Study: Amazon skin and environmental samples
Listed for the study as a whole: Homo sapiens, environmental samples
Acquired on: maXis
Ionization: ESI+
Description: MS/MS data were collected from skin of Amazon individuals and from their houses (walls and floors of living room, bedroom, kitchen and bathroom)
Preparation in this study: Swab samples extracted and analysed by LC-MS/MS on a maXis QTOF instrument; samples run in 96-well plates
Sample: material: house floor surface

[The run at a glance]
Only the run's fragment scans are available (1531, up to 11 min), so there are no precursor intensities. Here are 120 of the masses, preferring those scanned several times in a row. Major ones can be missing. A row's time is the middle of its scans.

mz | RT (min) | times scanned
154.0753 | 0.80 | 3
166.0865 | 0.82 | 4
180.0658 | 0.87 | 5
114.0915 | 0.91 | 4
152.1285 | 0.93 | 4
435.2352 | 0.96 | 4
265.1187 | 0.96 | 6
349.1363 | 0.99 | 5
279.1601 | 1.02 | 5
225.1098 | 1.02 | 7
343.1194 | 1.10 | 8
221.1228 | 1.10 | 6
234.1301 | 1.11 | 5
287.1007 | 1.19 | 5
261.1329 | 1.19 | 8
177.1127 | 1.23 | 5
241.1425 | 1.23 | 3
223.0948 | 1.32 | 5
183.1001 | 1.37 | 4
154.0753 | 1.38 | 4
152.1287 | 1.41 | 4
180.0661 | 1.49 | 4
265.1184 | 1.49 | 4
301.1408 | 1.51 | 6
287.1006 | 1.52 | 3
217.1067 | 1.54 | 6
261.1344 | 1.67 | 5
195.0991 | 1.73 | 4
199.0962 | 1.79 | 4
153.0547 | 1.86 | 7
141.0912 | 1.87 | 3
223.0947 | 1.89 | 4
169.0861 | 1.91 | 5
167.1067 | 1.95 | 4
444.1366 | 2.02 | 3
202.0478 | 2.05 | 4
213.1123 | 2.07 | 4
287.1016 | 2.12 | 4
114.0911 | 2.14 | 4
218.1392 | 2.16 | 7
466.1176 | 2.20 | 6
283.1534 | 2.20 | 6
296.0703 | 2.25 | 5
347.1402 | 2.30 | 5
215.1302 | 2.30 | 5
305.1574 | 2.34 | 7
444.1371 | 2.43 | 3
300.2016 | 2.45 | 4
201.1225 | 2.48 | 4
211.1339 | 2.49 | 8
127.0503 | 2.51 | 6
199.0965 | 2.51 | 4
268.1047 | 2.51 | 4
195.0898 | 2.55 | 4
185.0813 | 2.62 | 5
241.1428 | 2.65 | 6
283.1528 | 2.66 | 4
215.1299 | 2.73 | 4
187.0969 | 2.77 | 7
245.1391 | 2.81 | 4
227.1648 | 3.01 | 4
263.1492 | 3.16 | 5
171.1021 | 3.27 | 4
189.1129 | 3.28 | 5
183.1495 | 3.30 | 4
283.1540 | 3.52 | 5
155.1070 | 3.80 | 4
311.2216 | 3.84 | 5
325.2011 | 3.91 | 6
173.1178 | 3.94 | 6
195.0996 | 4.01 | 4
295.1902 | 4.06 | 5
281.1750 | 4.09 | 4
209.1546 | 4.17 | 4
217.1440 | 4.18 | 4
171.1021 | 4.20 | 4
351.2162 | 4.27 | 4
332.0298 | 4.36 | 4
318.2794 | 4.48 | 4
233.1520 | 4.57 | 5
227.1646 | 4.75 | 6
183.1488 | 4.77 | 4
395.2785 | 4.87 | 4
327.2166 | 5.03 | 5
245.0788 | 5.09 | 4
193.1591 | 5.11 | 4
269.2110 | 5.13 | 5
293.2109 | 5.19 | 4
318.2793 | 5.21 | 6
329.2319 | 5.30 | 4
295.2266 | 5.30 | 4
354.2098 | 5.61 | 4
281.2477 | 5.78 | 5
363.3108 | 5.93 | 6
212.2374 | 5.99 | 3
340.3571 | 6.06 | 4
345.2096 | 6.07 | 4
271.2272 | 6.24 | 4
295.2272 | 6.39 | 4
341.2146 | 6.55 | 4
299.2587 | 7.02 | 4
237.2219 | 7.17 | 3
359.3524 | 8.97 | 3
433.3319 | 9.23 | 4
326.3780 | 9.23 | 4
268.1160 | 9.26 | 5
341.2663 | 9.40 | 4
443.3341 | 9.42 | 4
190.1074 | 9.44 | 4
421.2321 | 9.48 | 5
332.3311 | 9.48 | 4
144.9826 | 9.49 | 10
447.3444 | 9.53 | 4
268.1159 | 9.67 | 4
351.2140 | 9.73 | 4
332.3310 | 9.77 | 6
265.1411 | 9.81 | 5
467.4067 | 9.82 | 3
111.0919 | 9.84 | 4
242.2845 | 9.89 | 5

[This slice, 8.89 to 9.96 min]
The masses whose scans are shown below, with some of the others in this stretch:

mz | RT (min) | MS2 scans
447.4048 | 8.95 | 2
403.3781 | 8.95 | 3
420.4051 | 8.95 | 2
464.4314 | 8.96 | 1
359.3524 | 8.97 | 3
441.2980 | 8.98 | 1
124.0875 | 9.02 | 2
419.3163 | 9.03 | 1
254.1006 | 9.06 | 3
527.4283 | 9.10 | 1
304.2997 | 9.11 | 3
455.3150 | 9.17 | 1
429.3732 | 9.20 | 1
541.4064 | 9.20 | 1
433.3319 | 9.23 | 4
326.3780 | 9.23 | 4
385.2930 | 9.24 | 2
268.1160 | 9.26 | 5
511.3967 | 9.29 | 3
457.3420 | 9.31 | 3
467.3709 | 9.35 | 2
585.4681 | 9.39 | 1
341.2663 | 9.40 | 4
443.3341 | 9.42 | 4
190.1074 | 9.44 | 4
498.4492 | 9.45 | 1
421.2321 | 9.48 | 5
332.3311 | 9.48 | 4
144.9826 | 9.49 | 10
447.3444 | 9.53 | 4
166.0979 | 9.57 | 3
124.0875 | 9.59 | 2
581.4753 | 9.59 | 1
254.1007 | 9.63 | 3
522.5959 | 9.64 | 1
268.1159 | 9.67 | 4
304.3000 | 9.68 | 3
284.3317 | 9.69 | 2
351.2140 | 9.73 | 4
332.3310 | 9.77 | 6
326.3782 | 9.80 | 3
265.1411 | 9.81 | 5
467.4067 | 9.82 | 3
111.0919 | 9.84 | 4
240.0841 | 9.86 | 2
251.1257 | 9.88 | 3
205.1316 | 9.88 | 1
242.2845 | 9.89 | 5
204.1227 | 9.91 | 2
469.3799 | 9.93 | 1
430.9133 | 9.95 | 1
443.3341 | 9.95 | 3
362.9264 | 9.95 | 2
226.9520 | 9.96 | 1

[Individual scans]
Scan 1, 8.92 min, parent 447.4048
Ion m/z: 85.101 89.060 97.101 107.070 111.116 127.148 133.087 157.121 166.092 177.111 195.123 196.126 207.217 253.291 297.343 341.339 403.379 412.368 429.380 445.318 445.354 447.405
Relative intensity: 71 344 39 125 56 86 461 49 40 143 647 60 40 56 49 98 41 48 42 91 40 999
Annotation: C26H55O5+; most likely C26H54O5 as [M+H]+. No structure assigned.
Peak formulas, by exact mass:
m/z 447.405 precursor
m/z 403.379 C24H51O4+ (loss of C2H4O)
m/z 253.291 C18H37+
m/z 195.123 C8H19O5+
m/z 127.148 C9H19+
m/z 111.116 C8H15+
m/z 107.070 C4H11O3+
m/z 97.101 C7H13+
m/z 85.101 C6H13+
Structure candidates for C26H54O5 [M+H]+, most likely first:
2-[2-[2-(2-octadecoxyethoxy)ethoxy]ethoxy]ethanol, CCCCCCCCCCCCCCCCCCOCCOCCOCCOCCO (0.49)
none of these (0.51)

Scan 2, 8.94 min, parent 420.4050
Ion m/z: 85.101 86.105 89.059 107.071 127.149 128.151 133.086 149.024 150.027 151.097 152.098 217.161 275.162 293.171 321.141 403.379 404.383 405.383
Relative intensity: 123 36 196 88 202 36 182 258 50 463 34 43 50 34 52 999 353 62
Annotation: C24H54NO4+; most likely C24H50O4 as [M+NH4]+. No structure assigned.
Peak formulas, by exact mass:
m/z 403.379 C24H51O4+ (loss of NH3)
m/z 151.097 C6H15O4+
m/z 127.149 C9H19+
m/z 107.071 C4H11O3+
m/z 85.101 C6H13+
Structure candidates for C24H50O4 [M+NH4]+, most likely first:
2-[2-(2-octadecoxyethoxy)ethoxy]ethanol, CCCCCCCCCCCCCCCCCCOCCOCCOCCO (0.50)
CC(C)CCCCCCCCCCCCCCCOCCOCCOCCO (in silico) (0.03)
none of these (0.47)

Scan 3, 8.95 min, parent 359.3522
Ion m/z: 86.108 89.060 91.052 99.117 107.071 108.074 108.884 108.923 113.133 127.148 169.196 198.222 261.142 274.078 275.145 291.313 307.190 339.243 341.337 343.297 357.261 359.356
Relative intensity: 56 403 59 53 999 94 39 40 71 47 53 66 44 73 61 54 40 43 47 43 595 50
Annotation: Ion formula probably C22H47O3+.
Peak formulas, by exact mass:
m/z 359.356 precursor
m/z 169.196 C12H25+
m/z 127.148 C9H19+
m/z 113.133 C8H17+
m/z 107.071 C4H11O3+
m/z 99.117 C7H15+
Structure candidates for C22H46O3 [M+H]+, most likely first:
2-(2-octadecoxyethoxy)ethanol, CCCCCCCCCCCCCCCCCCOCCOCCO (0.17)
2-methoxy-3-octadecoxypropan-1-ol, CCCCCCCCCCCCCCCCCCOCC(CO)OC (0.16)
2-[2-(16-methylheptadecoxy)ethoxy]ethanol, CC(C)CCCCCCCCCCCCCCCOCCOCCO (0.09)
1-methoxy-3-octadecoxypropan-2-ol, CCCCCCCCCCCCCCCCCCOCC(O)COC (0.09)
none of these (0.49)

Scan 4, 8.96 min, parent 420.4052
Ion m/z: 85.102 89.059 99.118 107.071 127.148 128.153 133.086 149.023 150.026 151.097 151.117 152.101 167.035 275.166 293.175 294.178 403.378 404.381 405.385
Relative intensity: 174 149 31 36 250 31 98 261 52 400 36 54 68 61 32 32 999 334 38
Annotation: C24H54NO4+; most likely C24H50O4 as [M+NH4]+. No structure assigned.
Peak formulas, by exact mass:
m/z 403.378 C24H51O4+ (loss of NH3)
m/z 151.097 C6H15O4+
m/z 127.148 C9H19+
m/z 85.102 C6H13+
Structure candidates for C24H50O4 [M+NH4]+, most likely first:
2-[2-(2-octadecoxyethoxy)ethoxy]ethanol, CCCCCCCCCCCCCCCCCCOCCOCCOCCO (0.50)
CC(C)CCCCCCCCCCCCCCCOCCOCCOCCO (in silico) (0.03)
none of these (0.47)

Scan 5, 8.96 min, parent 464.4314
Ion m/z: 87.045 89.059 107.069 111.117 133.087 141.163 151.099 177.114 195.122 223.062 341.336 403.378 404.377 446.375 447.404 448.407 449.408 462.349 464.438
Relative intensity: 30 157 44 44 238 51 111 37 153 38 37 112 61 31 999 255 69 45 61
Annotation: Appears at about the same time as scan 1, and together they fit one molecule, C26H54O5, as [M+H]+ there and [M+NH4]+ here. Tentatively 2-[2-[2-(2-octadecoxyethoxy)ethoxy]ethoxy]ethanol, CCCCCCCCCCCCCCCCCCOCCOCCOCCOCCO or a related isomer (C26H54O5, [M+NH4]+). Likely class: Organooxygen compounds.
Peak formulas, by exact mass:
m/z 447.404 C26H55O5+ (loss of NH3)
m/z 403.378 C24H51O4+ (loss of C2H7NO)
m/z 195.122 C8H19O5+
m/z 141.163 C10H21+
m/z 111.117 C8H15+
m/z 107.069 C4H11O3+

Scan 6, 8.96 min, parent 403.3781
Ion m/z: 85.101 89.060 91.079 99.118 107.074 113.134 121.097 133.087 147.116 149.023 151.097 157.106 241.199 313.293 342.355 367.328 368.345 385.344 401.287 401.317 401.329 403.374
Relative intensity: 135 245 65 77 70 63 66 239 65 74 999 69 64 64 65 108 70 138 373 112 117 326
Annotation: Appears at about the same time as scan 2, and together they fit one molecule, C24H50O4, as [M+NH4]+ there and [M+H]+ here. So this ion is probably C24H51O4+.
Peak formulas, by exact mass:
m/z 403.374 precursor
m/z 151.097 C6H15O4+
m/z 85.101 C6H13+
Structure candidates for C24H50O4 [M+H]+, most likely first:
2-[2-(2-octadecoxyethoxy)ethoxy]ethanol, CCCCCCCCCCCCCCCCCCOCCOCCOCCO (0.38)
1-[2-[2-(2-nonoxyethoxy)ethoxy]ethoxy]nonane, CCCCCCCCCOCCOCCOCCOCCCCCCCCC (0.04)
CCCCCCCCCCCC(OCCOCCOCCO)C(C)CC(C)C (0.03)
none of these (0.55)

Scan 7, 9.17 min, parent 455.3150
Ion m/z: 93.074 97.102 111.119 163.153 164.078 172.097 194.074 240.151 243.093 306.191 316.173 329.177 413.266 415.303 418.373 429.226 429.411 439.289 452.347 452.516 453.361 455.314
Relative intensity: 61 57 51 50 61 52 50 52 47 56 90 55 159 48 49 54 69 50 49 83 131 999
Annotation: Composition C27H44NaO4+; not identified further. This ion alone may not settle the call.

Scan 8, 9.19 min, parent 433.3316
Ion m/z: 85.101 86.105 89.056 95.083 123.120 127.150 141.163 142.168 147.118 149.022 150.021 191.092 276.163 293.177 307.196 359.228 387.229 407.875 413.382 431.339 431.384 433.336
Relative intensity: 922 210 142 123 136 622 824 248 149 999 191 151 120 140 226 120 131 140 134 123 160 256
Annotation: C27H45O4+; most likely C27H44O4 as [M+H]+. No structure assigned. Much of the strong signal is not assigned to this ion.

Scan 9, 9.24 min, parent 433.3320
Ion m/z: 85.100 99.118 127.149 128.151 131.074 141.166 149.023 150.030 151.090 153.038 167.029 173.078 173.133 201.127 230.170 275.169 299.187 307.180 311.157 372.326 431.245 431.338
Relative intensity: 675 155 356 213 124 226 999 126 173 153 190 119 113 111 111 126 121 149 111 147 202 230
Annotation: Composition C27H45O4+; not identified further.

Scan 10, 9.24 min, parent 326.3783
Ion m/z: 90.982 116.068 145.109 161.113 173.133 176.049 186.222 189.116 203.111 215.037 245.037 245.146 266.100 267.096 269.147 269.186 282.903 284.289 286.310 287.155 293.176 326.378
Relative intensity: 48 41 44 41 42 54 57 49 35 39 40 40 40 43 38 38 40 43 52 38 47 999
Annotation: Ion formula probably C22H48N+.

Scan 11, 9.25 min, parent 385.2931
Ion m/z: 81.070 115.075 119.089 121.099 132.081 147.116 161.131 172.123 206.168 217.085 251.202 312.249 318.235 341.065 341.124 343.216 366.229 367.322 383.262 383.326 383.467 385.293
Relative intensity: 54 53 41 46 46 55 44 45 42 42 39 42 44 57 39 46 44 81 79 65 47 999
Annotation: Small ions: 132.081 C9H10N+, 81.070 C6H9+. No confident formula. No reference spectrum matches.

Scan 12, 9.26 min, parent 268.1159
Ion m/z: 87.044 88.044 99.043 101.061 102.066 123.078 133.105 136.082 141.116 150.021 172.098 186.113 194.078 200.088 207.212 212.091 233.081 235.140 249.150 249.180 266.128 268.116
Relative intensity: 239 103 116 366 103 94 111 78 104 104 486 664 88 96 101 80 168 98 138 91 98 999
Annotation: C11H19NNaO5+; most likely C11H19NO5 as [M+Na]+. No structure assigned.
Peak formulas, by exact mass:
m/z 268.116 precursor
m/z 200.088 C7H15NNaO4+ (loss of C4H4O)
m/z 194.078 C8H13NNaO3+ (loss of C3H6O2)
m/z 186.113 C9H16NO3+ (loss of C2H3NaO2)
m/z 172.098 C8H14NO3+ (loss of C3H5NaO2)
m/z 123.078 C6H12NaO+
m/z 101.061 C5H9O2+
m/z 99.043 C5H7O2+
m/z 87.044 C4H7O2+
Structure candidates for C11H19NO5 [M+Na]+, most likely first:
CC(=O)OCCCN(CCOC(C)=O)C(C)=O (in silico) (0.11)
none of these (0.89)

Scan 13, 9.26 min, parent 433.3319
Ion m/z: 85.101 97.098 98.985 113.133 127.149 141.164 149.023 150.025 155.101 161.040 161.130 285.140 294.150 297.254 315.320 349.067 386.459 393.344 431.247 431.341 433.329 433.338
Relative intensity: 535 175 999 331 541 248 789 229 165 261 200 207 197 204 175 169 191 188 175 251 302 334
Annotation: Ion formula probably C27H45O4+. Much of the strong signal is not assigned to this ion.

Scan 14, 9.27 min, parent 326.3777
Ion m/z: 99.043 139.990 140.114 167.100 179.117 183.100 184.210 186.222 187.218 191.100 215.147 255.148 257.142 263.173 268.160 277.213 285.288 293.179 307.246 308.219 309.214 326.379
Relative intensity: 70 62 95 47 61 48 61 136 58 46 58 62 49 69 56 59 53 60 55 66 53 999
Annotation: Ion formula probably C22H48N+.

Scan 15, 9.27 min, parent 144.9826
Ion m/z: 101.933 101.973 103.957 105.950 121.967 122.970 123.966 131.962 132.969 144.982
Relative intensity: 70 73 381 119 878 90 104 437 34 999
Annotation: Reads as inorganic or metal-containing ion.

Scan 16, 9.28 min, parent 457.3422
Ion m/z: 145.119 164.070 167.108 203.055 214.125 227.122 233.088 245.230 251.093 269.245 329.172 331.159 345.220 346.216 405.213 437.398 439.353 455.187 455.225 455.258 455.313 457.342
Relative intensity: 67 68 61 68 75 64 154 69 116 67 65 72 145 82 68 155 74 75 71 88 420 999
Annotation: Ion formula probably C24H51NaO4P+.

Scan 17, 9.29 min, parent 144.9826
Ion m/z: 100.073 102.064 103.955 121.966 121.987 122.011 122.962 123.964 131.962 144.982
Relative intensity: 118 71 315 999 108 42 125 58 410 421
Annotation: Reads as inorganic or metal-containing ion.

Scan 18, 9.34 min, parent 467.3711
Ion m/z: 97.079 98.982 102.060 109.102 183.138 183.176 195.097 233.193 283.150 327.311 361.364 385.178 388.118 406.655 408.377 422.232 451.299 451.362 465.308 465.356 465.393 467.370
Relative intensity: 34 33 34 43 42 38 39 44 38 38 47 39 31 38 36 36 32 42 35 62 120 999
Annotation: Small ions: 109.102 C8H13+. No confident formula. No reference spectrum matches.

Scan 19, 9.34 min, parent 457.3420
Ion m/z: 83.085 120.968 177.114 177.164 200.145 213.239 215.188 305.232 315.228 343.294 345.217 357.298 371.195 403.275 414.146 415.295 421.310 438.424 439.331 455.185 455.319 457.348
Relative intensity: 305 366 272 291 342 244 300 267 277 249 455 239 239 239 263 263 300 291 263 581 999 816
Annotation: Precursor loses H2O to 439.331, C3H6 to 415.295. Small ions: 83.085 C6H11+. No confident formula. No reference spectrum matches.

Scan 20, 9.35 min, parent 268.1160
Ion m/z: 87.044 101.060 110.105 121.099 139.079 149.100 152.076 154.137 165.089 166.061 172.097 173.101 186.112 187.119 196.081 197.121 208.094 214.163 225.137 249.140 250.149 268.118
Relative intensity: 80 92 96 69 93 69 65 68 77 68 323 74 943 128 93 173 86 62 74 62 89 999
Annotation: Small ions: 101.060 C5H9O2+, 87.044 C4H7O2+. No confident formula. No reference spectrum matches.

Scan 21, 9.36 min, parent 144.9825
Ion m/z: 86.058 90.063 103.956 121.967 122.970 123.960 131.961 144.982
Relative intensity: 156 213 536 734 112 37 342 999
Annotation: Ion formula probably C5H2N2NaS+. This scan alone may not settle the call. Much of the strong signal is not assigned to this ion.

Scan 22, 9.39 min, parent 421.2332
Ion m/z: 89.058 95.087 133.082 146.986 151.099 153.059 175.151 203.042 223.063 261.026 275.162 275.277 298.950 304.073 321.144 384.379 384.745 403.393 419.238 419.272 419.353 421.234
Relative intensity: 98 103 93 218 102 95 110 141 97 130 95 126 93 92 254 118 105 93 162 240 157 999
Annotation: Ion formula probably C18H39NaO7P+. This scan alone may not settle the call. Much of the strong signal is not assigned to this ion.

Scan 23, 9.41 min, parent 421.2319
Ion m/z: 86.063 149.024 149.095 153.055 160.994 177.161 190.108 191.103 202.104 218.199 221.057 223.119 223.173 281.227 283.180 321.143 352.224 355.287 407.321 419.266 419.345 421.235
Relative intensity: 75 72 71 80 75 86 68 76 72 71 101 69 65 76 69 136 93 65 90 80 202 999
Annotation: Ion formula probably C18H39NaO7P+. This scan alone may not settle the call.

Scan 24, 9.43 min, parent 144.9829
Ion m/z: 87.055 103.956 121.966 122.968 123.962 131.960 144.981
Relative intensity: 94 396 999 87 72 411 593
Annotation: Reads as inorganic or metal-containing ion.

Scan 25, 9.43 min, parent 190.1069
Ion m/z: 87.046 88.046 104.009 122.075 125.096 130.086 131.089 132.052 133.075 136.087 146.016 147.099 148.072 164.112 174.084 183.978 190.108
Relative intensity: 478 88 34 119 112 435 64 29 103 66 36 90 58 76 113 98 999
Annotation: Composition C8H16NO4+; not identified further. This scan alone may not settle the call.

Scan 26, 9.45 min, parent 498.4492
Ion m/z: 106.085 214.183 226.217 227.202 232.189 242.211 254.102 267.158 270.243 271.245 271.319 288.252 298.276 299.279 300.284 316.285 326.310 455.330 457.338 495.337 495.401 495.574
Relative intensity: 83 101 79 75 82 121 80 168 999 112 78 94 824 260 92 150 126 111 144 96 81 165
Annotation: Ion formula probably C30H60NO4+. This scan alone may not settle the call.

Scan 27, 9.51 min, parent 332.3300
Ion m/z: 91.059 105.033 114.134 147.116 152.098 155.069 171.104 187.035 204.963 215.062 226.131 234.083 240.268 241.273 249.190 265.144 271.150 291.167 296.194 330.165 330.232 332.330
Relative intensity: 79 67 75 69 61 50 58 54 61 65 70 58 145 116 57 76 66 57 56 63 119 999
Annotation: Tentatively Benzyl-dimethyl-tetradecylammonium, CCCCCCCCCCCCCC[N+](C)(C)Cc1ccccc1 or a related isomer (C23H42N, [M]+).

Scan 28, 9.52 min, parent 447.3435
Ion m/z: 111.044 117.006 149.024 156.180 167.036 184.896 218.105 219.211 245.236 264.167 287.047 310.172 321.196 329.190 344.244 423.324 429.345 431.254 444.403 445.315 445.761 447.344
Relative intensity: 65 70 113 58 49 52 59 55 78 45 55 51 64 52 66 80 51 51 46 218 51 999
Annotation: Ion formula probably C26H48NaO4+. This ion alone may not settle the call.

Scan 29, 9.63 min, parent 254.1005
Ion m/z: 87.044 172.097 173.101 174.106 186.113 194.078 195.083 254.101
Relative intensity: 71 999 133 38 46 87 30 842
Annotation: Composition C10H17NNaO5+; not identified further. This ion alone may not settle the call.
Peak formulas, by exact mass:
m/z 254.101 precursor
m/z 194.078 C8H13NNaO3+ (loss of C2H4O2)
m/z 186.113 C9H16NO3+ (loss of CHNaO2)
m/z 172.097 C8H14NO3+ (loss of C2H3NaO2)
m/z 87.044 C4H7O2+

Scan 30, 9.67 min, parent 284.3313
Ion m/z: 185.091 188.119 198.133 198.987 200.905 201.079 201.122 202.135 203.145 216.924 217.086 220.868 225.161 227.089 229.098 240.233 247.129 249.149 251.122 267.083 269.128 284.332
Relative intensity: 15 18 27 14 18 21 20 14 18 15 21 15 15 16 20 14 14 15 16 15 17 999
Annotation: Ion formula probably C19H42N+.

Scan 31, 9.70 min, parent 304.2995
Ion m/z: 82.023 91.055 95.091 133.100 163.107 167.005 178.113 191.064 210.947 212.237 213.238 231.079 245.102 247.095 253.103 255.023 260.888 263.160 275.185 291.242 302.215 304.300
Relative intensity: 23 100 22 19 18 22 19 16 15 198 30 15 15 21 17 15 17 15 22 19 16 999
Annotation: Composition C21H38N+; not identified further. Likely class: Benzene and substituted derivatives.
Peak formulas, by exact mass:
m/z 304.300 precursor
m/z 212.237 C14H30N+ (loss of C7H8)
m/z 133.100 C10H13+
m/z 91.055 C7H7+

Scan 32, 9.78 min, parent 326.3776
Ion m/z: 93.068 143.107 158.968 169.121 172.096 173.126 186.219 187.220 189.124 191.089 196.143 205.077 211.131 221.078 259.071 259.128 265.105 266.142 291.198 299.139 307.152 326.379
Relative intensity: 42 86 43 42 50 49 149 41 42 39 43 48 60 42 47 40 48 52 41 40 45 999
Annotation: Ion formula probably C22H48N+. This scan alone may not settle the call.

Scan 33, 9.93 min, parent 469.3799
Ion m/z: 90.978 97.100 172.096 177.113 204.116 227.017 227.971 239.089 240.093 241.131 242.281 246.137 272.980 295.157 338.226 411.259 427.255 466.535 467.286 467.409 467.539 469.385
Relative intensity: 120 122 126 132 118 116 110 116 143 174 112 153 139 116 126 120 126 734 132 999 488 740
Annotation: Small ions: 97.100 C7H13+. No confident formula. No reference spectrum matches.

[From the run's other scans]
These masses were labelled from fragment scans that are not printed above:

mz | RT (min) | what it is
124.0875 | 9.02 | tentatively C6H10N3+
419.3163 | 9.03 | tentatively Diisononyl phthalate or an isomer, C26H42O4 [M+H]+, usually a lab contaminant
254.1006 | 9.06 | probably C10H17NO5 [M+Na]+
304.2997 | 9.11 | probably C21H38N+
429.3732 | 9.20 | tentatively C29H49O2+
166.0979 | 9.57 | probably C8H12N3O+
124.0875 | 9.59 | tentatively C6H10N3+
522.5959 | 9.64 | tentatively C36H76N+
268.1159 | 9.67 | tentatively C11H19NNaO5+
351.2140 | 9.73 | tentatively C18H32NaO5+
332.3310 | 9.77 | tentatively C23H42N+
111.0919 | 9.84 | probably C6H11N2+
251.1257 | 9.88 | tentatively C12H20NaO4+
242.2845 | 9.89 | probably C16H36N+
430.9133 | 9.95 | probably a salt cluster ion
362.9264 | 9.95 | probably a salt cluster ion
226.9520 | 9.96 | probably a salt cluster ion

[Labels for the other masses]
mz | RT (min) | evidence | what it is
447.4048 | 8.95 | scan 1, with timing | probably [M+H]+ of the molecule that gives 464.4314 (C26H54O5), usually a lab contaminant
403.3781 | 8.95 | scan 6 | probably C24H50O4 [M+H]+
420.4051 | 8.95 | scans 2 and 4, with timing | probably [M+NH4]+ of the molecule that gives 403.3781 (C24H50O4)
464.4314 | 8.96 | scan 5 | tentatively 2-[2-[2-(2-octadecoxyethoxy)ethoxy]ethoxy]ethanol or an isomer, C26H54O5 [M+NH4]+, usually a lab contaminant
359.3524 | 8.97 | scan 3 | tentatively C22H47O3+
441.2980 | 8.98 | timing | probably [M+Na]+ of the molecule that gives 419.3163 (tentatively Diisononyl phthalate or an isomer), usually a lab contaminant
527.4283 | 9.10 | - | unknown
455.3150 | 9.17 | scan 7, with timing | probably [M+Na]+ of the molecule that gives 433.3319 (C27H44O4)
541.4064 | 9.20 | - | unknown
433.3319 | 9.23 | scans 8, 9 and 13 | probably C27H44O4 [M+H]+ (the spectrum may be mixed)
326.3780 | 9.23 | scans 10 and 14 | tentatively C22H48N+
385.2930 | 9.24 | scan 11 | unknown
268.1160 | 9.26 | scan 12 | probably C11H19NO5 [M+Na]+
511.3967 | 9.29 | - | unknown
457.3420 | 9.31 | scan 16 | tentatively C24H51NaO4P+
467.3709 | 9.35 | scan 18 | unknown
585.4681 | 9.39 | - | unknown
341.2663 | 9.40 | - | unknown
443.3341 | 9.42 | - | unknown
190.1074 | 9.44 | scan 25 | probably C8H16NO4+
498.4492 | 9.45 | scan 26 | tentatively C30H60NO4+
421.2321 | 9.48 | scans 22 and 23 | tentatively C18H39NaO7P+ (the spectrum may be mixed)
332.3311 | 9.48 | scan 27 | tentatively Benzyl-dimethyl-tetradecylammonium or an isomer, C23H42N [M]+, usually a lab contaminant
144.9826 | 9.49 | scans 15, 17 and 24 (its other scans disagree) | probably an inorganic or metal-containing ion
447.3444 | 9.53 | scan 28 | tentatively C26H48NaO4+
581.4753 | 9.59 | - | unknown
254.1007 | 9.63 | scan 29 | probably C10H17NNaO5+
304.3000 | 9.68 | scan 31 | C21H38N+
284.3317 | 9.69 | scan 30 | tentatively C19H42N+
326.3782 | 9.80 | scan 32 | tentatively C22H48N+
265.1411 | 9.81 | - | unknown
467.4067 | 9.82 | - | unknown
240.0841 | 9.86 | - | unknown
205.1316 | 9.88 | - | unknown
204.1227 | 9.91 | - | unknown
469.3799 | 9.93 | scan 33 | unknown
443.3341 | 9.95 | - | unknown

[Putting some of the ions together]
- At 8.95 min, 2 masses probably come from one molecule, C24H50O4: 403.3781 [M+H]+ and 420.4051 [M+NH4]+.
- At 8.96 min, 2 masses probably come from one molecule, tentatively 2-[2-[2-(2-octadecoxyethoxy)ethoxy]ethoxy]ethanol or an isomer (C26H54O5), usually a lab contaminant: 464.4314 [M+NH4]+ and 447.4048 [M+H]+.
- At 9.03 min, 2 masses probably come from one molecule, tentatively Diisononyl phthalate or an isomer (C26H42O4), usually a lab contaminant: 419.3163 [M+H]+ and 441.2980 [M+Na]+.
- At 9.23 min, 2 masses probably come from one molecule, C27H44O4: 433.3319 [M+H]+ and 455.3150 [M+Na]+.